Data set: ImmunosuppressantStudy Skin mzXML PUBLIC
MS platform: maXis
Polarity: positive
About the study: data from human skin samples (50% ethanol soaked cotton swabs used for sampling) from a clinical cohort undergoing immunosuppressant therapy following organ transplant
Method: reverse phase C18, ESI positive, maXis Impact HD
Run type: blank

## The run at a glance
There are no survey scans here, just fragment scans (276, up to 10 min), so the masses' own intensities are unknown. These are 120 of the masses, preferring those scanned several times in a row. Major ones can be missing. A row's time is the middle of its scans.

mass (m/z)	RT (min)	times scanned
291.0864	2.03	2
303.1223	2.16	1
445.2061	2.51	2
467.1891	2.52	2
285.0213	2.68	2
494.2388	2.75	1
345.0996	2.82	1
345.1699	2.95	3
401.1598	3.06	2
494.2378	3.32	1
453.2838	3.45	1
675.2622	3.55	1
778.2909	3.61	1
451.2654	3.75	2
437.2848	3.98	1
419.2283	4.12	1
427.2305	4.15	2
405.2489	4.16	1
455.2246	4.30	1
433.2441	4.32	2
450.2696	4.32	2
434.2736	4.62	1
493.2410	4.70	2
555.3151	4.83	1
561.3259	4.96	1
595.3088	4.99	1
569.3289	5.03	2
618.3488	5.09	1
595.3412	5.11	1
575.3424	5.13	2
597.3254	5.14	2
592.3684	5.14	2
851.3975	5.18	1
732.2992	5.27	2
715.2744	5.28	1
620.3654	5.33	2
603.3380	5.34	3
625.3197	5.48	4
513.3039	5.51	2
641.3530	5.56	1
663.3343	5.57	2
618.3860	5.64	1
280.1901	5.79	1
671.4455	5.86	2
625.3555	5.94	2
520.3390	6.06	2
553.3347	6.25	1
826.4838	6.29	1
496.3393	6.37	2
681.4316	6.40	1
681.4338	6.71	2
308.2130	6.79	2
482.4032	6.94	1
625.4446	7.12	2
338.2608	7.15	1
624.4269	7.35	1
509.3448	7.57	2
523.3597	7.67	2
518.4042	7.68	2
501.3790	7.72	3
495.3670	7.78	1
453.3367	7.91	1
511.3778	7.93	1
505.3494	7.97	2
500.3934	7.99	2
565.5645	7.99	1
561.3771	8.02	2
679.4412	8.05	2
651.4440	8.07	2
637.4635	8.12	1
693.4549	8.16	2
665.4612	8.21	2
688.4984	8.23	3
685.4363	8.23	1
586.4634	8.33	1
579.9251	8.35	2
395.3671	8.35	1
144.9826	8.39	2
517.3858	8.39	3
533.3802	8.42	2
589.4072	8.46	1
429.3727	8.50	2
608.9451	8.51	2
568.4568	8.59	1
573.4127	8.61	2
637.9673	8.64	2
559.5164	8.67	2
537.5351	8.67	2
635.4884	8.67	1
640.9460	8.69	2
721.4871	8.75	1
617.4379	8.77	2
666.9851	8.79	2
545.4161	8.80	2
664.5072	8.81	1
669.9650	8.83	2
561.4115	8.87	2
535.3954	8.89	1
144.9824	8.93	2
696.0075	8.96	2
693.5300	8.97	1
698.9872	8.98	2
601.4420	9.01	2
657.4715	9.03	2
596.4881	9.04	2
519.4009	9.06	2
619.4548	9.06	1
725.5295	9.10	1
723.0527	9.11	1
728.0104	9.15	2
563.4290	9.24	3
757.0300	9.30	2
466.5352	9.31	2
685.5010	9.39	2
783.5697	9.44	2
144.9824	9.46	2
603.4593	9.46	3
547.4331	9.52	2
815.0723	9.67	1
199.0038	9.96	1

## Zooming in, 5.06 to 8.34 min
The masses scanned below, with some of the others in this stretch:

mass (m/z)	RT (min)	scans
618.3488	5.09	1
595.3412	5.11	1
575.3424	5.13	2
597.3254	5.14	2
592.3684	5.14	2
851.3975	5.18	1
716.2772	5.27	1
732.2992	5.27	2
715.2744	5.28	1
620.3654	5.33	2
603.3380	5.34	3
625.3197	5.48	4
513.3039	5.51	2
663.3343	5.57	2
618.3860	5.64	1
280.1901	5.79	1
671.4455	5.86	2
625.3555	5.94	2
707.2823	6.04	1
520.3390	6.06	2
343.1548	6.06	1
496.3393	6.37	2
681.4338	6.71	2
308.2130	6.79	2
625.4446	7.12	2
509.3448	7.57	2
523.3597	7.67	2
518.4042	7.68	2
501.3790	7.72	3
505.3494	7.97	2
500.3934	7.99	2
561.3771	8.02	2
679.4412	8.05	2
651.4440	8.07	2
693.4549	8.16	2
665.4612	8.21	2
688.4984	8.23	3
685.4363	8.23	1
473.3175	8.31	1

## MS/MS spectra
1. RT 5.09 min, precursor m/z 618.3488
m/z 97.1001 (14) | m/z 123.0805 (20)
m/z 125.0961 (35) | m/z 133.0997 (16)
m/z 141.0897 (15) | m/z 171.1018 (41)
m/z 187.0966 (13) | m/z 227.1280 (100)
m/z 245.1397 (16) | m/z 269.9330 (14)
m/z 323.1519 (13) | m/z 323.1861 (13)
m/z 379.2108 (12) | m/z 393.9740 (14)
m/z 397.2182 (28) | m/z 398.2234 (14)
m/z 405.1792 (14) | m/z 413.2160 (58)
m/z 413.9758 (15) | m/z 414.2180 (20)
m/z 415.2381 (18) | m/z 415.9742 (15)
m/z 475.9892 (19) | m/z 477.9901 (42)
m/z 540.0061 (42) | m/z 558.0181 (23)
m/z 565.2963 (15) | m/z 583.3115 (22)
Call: Ion C30H52NO12+, likely [M+NH4]+ of C30H48O12; structure open.

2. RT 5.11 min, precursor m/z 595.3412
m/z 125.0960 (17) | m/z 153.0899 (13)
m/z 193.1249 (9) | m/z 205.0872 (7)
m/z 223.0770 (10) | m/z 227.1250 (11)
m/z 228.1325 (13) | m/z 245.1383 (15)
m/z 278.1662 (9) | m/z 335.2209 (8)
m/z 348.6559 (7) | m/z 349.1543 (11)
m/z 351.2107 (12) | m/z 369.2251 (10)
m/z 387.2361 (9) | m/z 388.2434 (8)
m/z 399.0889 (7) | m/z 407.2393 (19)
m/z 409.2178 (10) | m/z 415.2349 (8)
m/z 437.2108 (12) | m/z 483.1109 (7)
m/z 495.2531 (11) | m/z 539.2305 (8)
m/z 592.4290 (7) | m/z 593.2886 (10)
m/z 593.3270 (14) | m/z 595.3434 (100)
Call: Tentative composition C30H52NaO10+. This scan alone may not settle the call.

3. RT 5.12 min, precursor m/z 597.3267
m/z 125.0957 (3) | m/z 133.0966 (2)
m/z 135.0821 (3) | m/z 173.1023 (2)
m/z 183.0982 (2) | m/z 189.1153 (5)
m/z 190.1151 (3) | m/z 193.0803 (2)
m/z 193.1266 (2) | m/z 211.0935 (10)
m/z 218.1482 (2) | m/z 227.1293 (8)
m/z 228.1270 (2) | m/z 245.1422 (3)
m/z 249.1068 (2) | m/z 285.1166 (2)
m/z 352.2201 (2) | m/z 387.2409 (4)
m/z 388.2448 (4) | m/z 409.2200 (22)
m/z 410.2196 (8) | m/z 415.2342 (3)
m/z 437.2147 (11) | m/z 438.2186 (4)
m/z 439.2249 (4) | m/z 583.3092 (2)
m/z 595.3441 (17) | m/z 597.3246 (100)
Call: Ion C29H50NaO11+, likely [M+Na]+ of C29H50O11; structure open. Another ion of the same compound would help confirm this. Estimated probability 0.92.
Peak formulas, by exact mass:
  597.3246 precursor
  583.3092 C28H48NaO11+ (loss of CH2)
  437.2147 C21H34NaO8+ (loss of C8H16O3)
  415.2342 C21H35O8+ (loss of C8H15NaO3)
  285.1166 C10H21O9+
  227.1293 C12H19O4+
  211.0935 C9H16NaO4+
  183.0982 C8H16NaO3+
  125.0957 C8H13O+

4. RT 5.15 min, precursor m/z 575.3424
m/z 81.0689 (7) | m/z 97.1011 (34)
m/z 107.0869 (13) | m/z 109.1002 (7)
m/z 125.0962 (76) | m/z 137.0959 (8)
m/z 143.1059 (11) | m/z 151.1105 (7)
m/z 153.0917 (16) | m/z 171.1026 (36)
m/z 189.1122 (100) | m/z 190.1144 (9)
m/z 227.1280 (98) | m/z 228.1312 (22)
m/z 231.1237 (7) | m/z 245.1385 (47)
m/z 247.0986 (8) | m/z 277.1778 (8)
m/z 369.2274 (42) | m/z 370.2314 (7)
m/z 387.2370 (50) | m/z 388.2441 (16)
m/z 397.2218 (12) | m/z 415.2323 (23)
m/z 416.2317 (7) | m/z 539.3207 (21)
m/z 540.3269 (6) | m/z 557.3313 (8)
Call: Comes out with scan 3, and the two masses fit one molecule, C29H50O11, as [M+Na]+ there and [M+H]+ here. The ion is then C29H51O11+.
Peak formulas, by exact mass:
  557.3313 C29H49O10+ (loss of H2O)
  539.3207 C29H47O9+ (loss of 2 H2O)
  415.2323 C21H35O8+ (loss of C8H16O3)
  397.2218 C21H33O7+ (loss of C8H18O4)
  387.2370 C20H35O7+ (loss of C9H16O4)
  369.2274 C20H33O6+
  245.1385 C12H21O5+
  231.1237 C11H19O5+
  227.1280 C12H19O4+
  189.1122 C9H17O4+
  171.1026 C9H15O3+
  153.0917 C9H13O2+
  143.1059 C8H15O2+
  137.0959 C9H13O+
  125.0962 C8H13O+
  109.1002 C8H13+
  97.1011 C7H13+
  81.0689 C6H9+

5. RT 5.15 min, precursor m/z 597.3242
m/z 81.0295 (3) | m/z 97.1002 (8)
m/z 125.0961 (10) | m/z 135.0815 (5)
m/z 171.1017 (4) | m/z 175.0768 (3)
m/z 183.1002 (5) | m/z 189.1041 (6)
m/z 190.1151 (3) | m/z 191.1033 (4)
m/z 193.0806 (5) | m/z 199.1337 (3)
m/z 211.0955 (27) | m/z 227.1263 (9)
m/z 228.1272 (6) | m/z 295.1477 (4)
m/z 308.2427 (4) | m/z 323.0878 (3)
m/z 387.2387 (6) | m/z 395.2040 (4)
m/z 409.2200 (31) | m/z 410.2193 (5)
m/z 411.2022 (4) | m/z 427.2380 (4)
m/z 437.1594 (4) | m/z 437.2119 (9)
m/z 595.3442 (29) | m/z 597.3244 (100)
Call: Tentative composition C29H50NaO11+.
Peak formulas, by exact mass:
  597.3244 precursor
  411.2022 C21H31O8+
  395.2040 C19H32NaO7+
  387.2387 C20H35O7+
  227.1263 C10H20NaO4+
  199.1337 C11H19O3+
  191.1033 C10H16NaO2+
  183.1002 C8H16NaO3+
  171.1017 C9H15O3+
  135.0815 C9H11O+
  125.0961 C8H13O+

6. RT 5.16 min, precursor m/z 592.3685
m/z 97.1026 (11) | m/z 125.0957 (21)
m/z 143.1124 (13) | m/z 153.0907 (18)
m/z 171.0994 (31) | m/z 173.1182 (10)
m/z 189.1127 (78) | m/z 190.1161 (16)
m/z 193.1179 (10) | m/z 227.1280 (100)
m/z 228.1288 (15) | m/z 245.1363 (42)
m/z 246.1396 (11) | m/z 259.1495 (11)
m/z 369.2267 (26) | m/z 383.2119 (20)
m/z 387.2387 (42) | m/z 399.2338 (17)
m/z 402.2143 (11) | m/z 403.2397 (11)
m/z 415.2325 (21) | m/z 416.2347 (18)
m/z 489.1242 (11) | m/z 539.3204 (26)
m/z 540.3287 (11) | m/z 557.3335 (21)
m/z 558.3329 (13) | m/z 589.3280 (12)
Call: Appears at about the same time as scan 3, and the two masses fit one molecule, C29H50O11, as [M+Na]+ there and [M+NH4]+ here. That would make the ion C29H54NO11+.
Peak formulas, by exact mass:
  557.3335 C29H49O10+ (loss of H2O + NH3)
  540.3287 C29H48O9+•
  539.3204 C29H47O9+ (loss of 2 H2O + NH3)
  415.2325 C21H35O8+ (loss of C8H19NO3)
  402.2143 C19H32NO8+ (loss of C10H22O3)
  387.2387 C20H35O7+
  369.2267 C20H33O6+
  259.1495 C20H19+
  227.1280 C12H19O4+
  189.1127 C9H17O4+
  173.1182 C9H17O3+
  153.0907 C9H13O2+
  125.0957 C8H13O+

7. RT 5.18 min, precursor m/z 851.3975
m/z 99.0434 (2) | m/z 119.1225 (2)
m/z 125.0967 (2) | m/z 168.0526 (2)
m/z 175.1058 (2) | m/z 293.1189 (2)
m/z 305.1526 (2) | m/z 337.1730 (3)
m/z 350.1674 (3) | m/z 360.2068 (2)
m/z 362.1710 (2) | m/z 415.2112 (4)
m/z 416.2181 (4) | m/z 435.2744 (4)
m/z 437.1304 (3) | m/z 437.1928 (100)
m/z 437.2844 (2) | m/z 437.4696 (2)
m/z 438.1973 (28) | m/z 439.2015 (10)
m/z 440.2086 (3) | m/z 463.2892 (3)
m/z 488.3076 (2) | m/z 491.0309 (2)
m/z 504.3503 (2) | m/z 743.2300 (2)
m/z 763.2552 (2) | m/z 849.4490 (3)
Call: Tentative composition C48H60NaO12+. This scan alone may not settle the call. Estimated probability 0.77.

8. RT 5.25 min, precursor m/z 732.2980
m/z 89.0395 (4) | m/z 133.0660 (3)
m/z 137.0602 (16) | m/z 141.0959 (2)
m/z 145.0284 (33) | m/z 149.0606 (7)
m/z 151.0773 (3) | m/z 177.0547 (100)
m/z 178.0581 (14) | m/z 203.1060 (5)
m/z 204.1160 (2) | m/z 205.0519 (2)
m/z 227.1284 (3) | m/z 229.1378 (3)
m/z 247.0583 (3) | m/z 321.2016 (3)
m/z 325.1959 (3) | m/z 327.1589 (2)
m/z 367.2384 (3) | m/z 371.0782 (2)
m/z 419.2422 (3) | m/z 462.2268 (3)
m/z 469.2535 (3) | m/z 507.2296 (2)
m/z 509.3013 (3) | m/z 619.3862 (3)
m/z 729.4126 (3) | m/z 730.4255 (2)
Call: [M+NH4]+ of C40H42O12; best candidate, uncertain: COc1cc(C=CC(=O)OCC(Cc2ccc(O)c(OC)c2)C(COC(=O)C=Cc2ccc(O)c(OC)c2)Cc2ccc(O)c(OC)c2)ccc1O. Estimated probability 0.60. Likely class: Dibenzylbutane lignans.
Peak formulas, by exact mass:
  203.1060 C13H15O2+
  177.0547 C10H9O3+
  149.0606 C9H9O2+
  145.0284 C9H5O2+
  137.0602 C8H9O2+
  89.0395 C7H5+
Possible structures for C40H42O12 [M+NH4]+ (probability):
  COc1cc(C=CC(=O)OCC(Cc2ccc(O)c(OC)c2)C(COC(=O)C=Cc2ccc(O)c(OC)c2)Cc2ccc(O)c(OC)c2)ccc1O 0.60
  COc1ccc(C=CC(=O)OCC(Cc2ccc(O)c(OC)c2)C(COC(=O)C=Cc2ccc(O)c(OC)c2)Cc2ccc(O)c(OC)c2)cc1O 0.07
  something else 0.33

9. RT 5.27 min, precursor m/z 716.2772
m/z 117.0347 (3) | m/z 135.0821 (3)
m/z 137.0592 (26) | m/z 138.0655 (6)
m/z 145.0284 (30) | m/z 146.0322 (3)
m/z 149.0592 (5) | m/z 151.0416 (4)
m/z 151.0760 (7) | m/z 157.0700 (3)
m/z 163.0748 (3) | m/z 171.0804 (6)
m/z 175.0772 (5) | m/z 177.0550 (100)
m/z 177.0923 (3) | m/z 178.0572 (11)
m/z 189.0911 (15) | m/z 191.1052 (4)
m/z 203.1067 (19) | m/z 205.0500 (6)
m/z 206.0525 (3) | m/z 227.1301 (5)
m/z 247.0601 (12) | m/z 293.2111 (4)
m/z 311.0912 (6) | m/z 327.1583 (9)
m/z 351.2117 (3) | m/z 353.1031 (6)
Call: Tentative composition C40H43O12+. The selected precursor is its M+1 isotope peak. Estimated probability 0.72.

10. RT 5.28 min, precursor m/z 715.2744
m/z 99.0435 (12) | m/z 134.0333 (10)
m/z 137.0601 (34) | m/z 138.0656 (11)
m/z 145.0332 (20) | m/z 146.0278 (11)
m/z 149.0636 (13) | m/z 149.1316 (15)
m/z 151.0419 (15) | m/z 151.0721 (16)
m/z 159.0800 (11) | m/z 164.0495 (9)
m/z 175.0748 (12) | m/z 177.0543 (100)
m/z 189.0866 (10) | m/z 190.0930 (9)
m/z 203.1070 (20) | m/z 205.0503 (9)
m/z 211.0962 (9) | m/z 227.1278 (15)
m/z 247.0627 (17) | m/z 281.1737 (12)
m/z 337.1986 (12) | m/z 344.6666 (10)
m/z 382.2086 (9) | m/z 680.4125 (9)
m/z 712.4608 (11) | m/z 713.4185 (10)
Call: Comes out with scan 8, and the two masses fit one molecule, C40H42O12, as [M+NH4]+ there and [M+H]+ here. The ion is then C40H43O12+.
Peak formulas, by exact mass:
  281.1737 C16H25O4+
  227.1278 C12H19O4+
  211.0962 C11H15O4+
  205.0503 C11H9O4+
  203.1070 C13H15O2+
  177.0543 C10H9O3+
  175.0748 C11H11O2+
  159.0800 C11H11O+
  149.1316 C11H17+
  137.0601 C8H9O2+
  99.0435 C5H7O2+

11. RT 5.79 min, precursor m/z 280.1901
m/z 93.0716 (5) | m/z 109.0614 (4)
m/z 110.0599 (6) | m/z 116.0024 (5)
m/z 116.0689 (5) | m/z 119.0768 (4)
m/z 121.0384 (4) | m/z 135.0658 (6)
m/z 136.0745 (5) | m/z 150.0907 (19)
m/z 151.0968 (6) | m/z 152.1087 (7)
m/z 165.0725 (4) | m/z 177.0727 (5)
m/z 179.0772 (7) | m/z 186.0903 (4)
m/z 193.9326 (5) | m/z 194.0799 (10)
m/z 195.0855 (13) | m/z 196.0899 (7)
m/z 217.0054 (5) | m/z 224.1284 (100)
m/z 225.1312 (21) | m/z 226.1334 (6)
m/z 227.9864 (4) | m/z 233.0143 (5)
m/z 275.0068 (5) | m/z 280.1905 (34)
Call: Ion C16H26NO3+, likely [M+H]+ of C16H25NO3; structure open. Estimated probability 0.98.
Peak formulas, by exact mass:
  280.1905 precursor
  224.1284 C12H18NO3+ (loss of C4H8)
  150.0907 C9H12NO+ (loss of C7H14O2)
  110.0599 C6H8NO+ (loss of C10H18O2)
Possible structures for C16H25NO3 [M+H]+ (probability):
  Axomadol, COc1cccc(C2(O)CC(O)CCC2CN(C)C)c1 0.22
  something else 0.78

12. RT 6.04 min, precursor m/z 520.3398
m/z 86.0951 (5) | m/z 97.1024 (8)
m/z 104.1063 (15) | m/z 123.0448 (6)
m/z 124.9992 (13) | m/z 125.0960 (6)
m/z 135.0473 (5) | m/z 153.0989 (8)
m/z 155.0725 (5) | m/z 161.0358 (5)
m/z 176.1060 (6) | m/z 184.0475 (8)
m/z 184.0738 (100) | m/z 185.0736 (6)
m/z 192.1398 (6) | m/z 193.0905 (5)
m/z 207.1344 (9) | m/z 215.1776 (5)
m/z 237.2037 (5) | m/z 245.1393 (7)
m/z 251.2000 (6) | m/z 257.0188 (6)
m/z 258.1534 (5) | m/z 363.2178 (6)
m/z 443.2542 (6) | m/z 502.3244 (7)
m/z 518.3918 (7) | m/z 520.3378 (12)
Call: LPC 18:2, C26H50NO7P, [M+H]+; lysophosphatidylcholine by its class-specific fragments. Double-bond position and branching are not determined.
Peak formulas, by exact mass:
  520.3378 precursor
  443.2542 C23H40O6P+
  251.2000 C16H27O2+
  184.0738 C5H15NO4P+
  176.1060 C11H14NO+
  161.0358 C6H10O3P+
  125.0960 C8H13O+
  124.9992 C2H6O4P+
  123.0448 C7H7O2+
  104.1063 C5H14NO+

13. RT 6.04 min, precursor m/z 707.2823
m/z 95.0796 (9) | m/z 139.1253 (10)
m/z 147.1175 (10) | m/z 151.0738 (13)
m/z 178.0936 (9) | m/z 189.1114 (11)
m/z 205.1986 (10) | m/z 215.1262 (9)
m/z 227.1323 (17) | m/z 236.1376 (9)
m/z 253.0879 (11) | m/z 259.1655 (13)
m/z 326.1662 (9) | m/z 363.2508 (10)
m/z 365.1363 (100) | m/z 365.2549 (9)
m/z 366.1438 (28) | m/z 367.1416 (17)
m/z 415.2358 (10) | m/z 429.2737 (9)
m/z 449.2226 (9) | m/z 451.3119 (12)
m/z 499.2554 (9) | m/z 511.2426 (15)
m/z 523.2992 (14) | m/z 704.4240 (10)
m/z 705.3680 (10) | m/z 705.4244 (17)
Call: [2M+Na]+ of C20H22O5; best candidate, uncertain: Di(propylene glycol) dibenzoate, CC(COCC(C)OC(=O)c1ccccc1)OC(=O)c1ccccc1. Estimated probability 0.57. Likely class: Benzene and substituted derivatives. Another ion of the same compound would help confirm this.
Peak formulas, by exact mass:
  366.1438 C20H23NaO5+•
  259.1655 C15H24NaO2+
  215.1262 C9H20NaO4+
  189.1114 C9H17O4+
  151.0738 C7H12NaO2+
  147.1175 C11H15+

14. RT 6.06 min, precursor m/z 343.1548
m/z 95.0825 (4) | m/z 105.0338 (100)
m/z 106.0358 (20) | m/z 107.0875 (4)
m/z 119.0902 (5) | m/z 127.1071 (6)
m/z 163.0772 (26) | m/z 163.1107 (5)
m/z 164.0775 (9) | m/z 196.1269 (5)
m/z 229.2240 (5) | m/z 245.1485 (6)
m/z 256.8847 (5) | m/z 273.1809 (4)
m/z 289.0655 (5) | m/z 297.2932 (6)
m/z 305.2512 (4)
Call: Appears at about the same time as scan 13, and the two masses fit one molecule, C20H22O5, as [2M+Na]+ there and [M+H]+ here. [M+H]+ of C20H22O5; best candidate, uncertain: Di(propylene glycol) dibenzoate, CC(COCC(C)OC(=O)c1ccccc1)OC(=O)c1ccccc1. Estimated probability 0.58.
Peak formulas, by exact mass:
  105.0338 C7H5O+
Possible structures for C20H22O5 [M+H]+ (probability):
  Di(propylene glycol) dibenzoate, CC(COCC(C)OC(=O)c1ccccc1)OC(=O)c1ccccc1 0.58
  2-(2-benzoyloxypropoxy)propyl benzoate, CC(COC(=O)c1ccccc1)OCC(C)OC(=O)c1ccccc1 0.15
  3-(3-benzoyloxypropoxy)propyl benzoate, O=C(OCCCOCCCOC(=O)c1ccccc1)c1ccccc1 0.11
  2-(1-benzoyloxypropan-2-yloxy)propyl benzoate, CC(COC(=O)c1ccccc1)OC(C)COC(=O)c1ccccc1 0.06
  something else 0.10

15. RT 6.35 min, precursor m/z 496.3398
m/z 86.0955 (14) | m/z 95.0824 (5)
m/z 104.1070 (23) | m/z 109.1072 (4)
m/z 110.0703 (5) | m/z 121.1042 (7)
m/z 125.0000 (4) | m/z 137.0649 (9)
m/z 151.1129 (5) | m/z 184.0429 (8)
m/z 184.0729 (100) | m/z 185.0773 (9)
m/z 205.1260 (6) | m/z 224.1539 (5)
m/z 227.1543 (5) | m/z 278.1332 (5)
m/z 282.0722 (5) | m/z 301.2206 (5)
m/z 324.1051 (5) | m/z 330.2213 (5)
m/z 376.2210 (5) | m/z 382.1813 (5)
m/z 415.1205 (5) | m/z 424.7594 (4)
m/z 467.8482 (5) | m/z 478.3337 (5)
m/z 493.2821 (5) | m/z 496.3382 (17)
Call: lysophosphatidylcholine; LPC 16:0; C24H50NO7P; [M+H]+. The spectrum gives chain length, not branching or attachment site.
Peak formulas, by exact mass:
  496.3382 precursor
  184.0729 C5H15NO4P+
  125.0000 C2H6O4P+
  104.1070 C5H14NO+
  86.0955 C5H12N+

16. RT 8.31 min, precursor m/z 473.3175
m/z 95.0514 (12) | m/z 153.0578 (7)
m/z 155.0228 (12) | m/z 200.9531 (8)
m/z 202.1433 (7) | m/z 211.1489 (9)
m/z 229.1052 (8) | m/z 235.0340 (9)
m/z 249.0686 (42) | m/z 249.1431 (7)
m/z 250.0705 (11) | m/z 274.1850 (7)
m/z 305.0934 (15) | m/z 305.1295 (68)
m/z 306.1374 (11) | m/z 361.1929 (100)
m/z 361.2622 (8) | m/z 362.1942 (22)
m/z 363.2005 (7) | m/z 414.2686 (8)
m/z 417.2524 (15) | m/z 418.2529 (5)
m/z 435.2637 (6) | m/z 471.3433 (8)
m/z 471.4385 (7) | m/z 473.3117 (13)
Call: Ion C29H46O3P+, likely [M+H]+ of C29H45O3P; structure open. Estimated probability 0.90. Likely class: Benzene and substituted derivatives.
Peak formulas, by exact mass:
  361.1929 C21H30O3P+ (loss of C8H16)
  306.1374 C17H23O3P+•
  305.1295 C17H22O3P+ (loss of C12H24)
  211.1489 C16H19+
Possible structures for C29H45O3P [M+H]+ (probability):
  CC(C)(C)c1ccc(OP(C)(=O)Oc2ccc(C(C)(C)C)cc2C(C)(C)C)c(C(C)(C)C)c1 0.25
  bis(2,4-ditert-butylphenyl) methyl phosphite, COP(Oc1ccc(C(C)(C)C)cc1C(C)(C)C)Oc1ccc(C(C)(C)C)cc1C(C)(C)C 0.14
  Cc1cc(C(C)(C)C)c(OP(O)Oc2ccc(C(C)(C)C)cc2C(C)(C)C)c(C(C)(C)C)c1 0.11
  something else 0.50

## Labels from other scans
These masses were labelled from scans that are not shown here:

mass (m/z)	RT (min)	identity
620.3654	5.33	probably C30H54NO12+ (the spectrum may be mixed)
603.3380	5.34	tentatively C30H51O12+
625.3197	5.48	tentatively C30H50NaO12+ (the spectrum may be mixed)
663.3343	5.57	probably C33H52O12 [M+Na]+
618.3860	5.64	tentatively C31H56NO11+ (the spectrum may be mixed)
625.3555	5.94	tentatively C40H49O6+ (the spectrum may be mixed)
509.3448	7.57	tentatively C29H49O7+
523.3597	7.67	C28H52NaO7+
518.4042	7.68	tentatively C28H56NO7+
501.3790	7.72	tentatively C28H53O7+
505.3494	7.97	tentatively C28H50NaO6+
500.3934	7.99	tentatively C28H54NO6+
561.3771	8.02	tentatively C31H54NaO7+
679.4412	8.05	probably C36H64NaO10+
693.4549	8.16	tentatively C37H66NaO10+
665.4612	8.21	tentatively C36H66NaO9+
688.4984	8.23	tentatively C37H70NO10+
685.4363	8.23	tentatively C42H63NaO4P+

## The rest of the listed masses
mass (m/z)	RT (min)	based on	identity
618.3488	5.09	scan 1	probably C30H48O12 [M+NH4]+
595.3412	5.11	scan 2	tentatively C30H52NaO10+
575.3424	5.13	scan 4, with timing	probably [M+H]+ of the molecule that gives 592.3684 (C29H50O11)
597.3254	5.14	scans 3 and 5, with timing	probably [M+Na]+ of the molecule that gives 592.3684 (C29H50O11)
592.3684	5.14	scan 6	probably C29H50O11 [M+NH4]+
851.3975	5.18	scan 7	tentatively C48H60NaO12+
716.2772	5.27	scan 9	perhaps an isotope peak of C40H43O12+
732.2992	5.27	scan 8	tentatively COc1cc(C=CC(=O)OCC(Cc2ccc(O)c(OC)c2)C(COC(=O)C=Cc2ccc(O)c(OC)c2)Cc2ccc(O)c(OC)c2)ccc1O, C40H42O12 [M+NH4]+
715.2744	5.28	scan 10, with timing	probably [M+H]+ of the molecule that gives 732.2992 (C40H42O12)
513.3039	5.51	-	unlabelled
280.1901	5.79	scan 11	probably C16H25NO3 [M+H]+
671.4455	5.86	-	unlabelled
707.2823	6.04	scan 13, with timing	probably [2M+Na]+ of the molecule that gives 343.1548 (tentatively Di(propylene glycol) dibenzoate), usually a lab contaminant
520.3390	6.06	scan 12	LPC 18:2, C26H50NO7P [M+H]+
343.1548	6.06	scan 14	tentatively Di(propylene glycol) dibenzoate, C20H22O5 [M+H]+, usually a lab contaminant
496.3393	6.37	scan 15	LPC 16:0, C24H50NO7P [M+H]+
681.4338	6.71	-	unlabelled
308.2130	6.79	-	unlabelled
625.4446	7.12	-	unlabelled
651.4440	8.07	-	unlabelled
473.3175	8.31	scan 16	probably C29H45O3P [M+H]+

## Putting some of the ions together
- At 5.14 min, 3 masses probably come from one molecule, C29H50O11: 592.3684 [M+NH4]+, 575.3424 [M+H]+ and 597.3254 [M+Na]+.
- At 5.27 min, 2 masses probably come from one molecule, tentatively COc1cc(C=CC(=O)OCC(Cc2ccc(O)c(OC)c2)C(COC(=O)C=Cc2ccc(O)c(OC)c2)Cc2ccc(O)c(OC)c2)ccc1O (C40H42O12): 732.2992 [M+NH4]+ and 715.2744 [M+H]+.
- At 6.06 min, 2 masses probably come from one molecule, tentatively Di(propylene glycol) dibenzoate (C20H22O5), usually a lab contaminant: 343.1548 [M+H]+ and 707.2823 [2M+Na]+.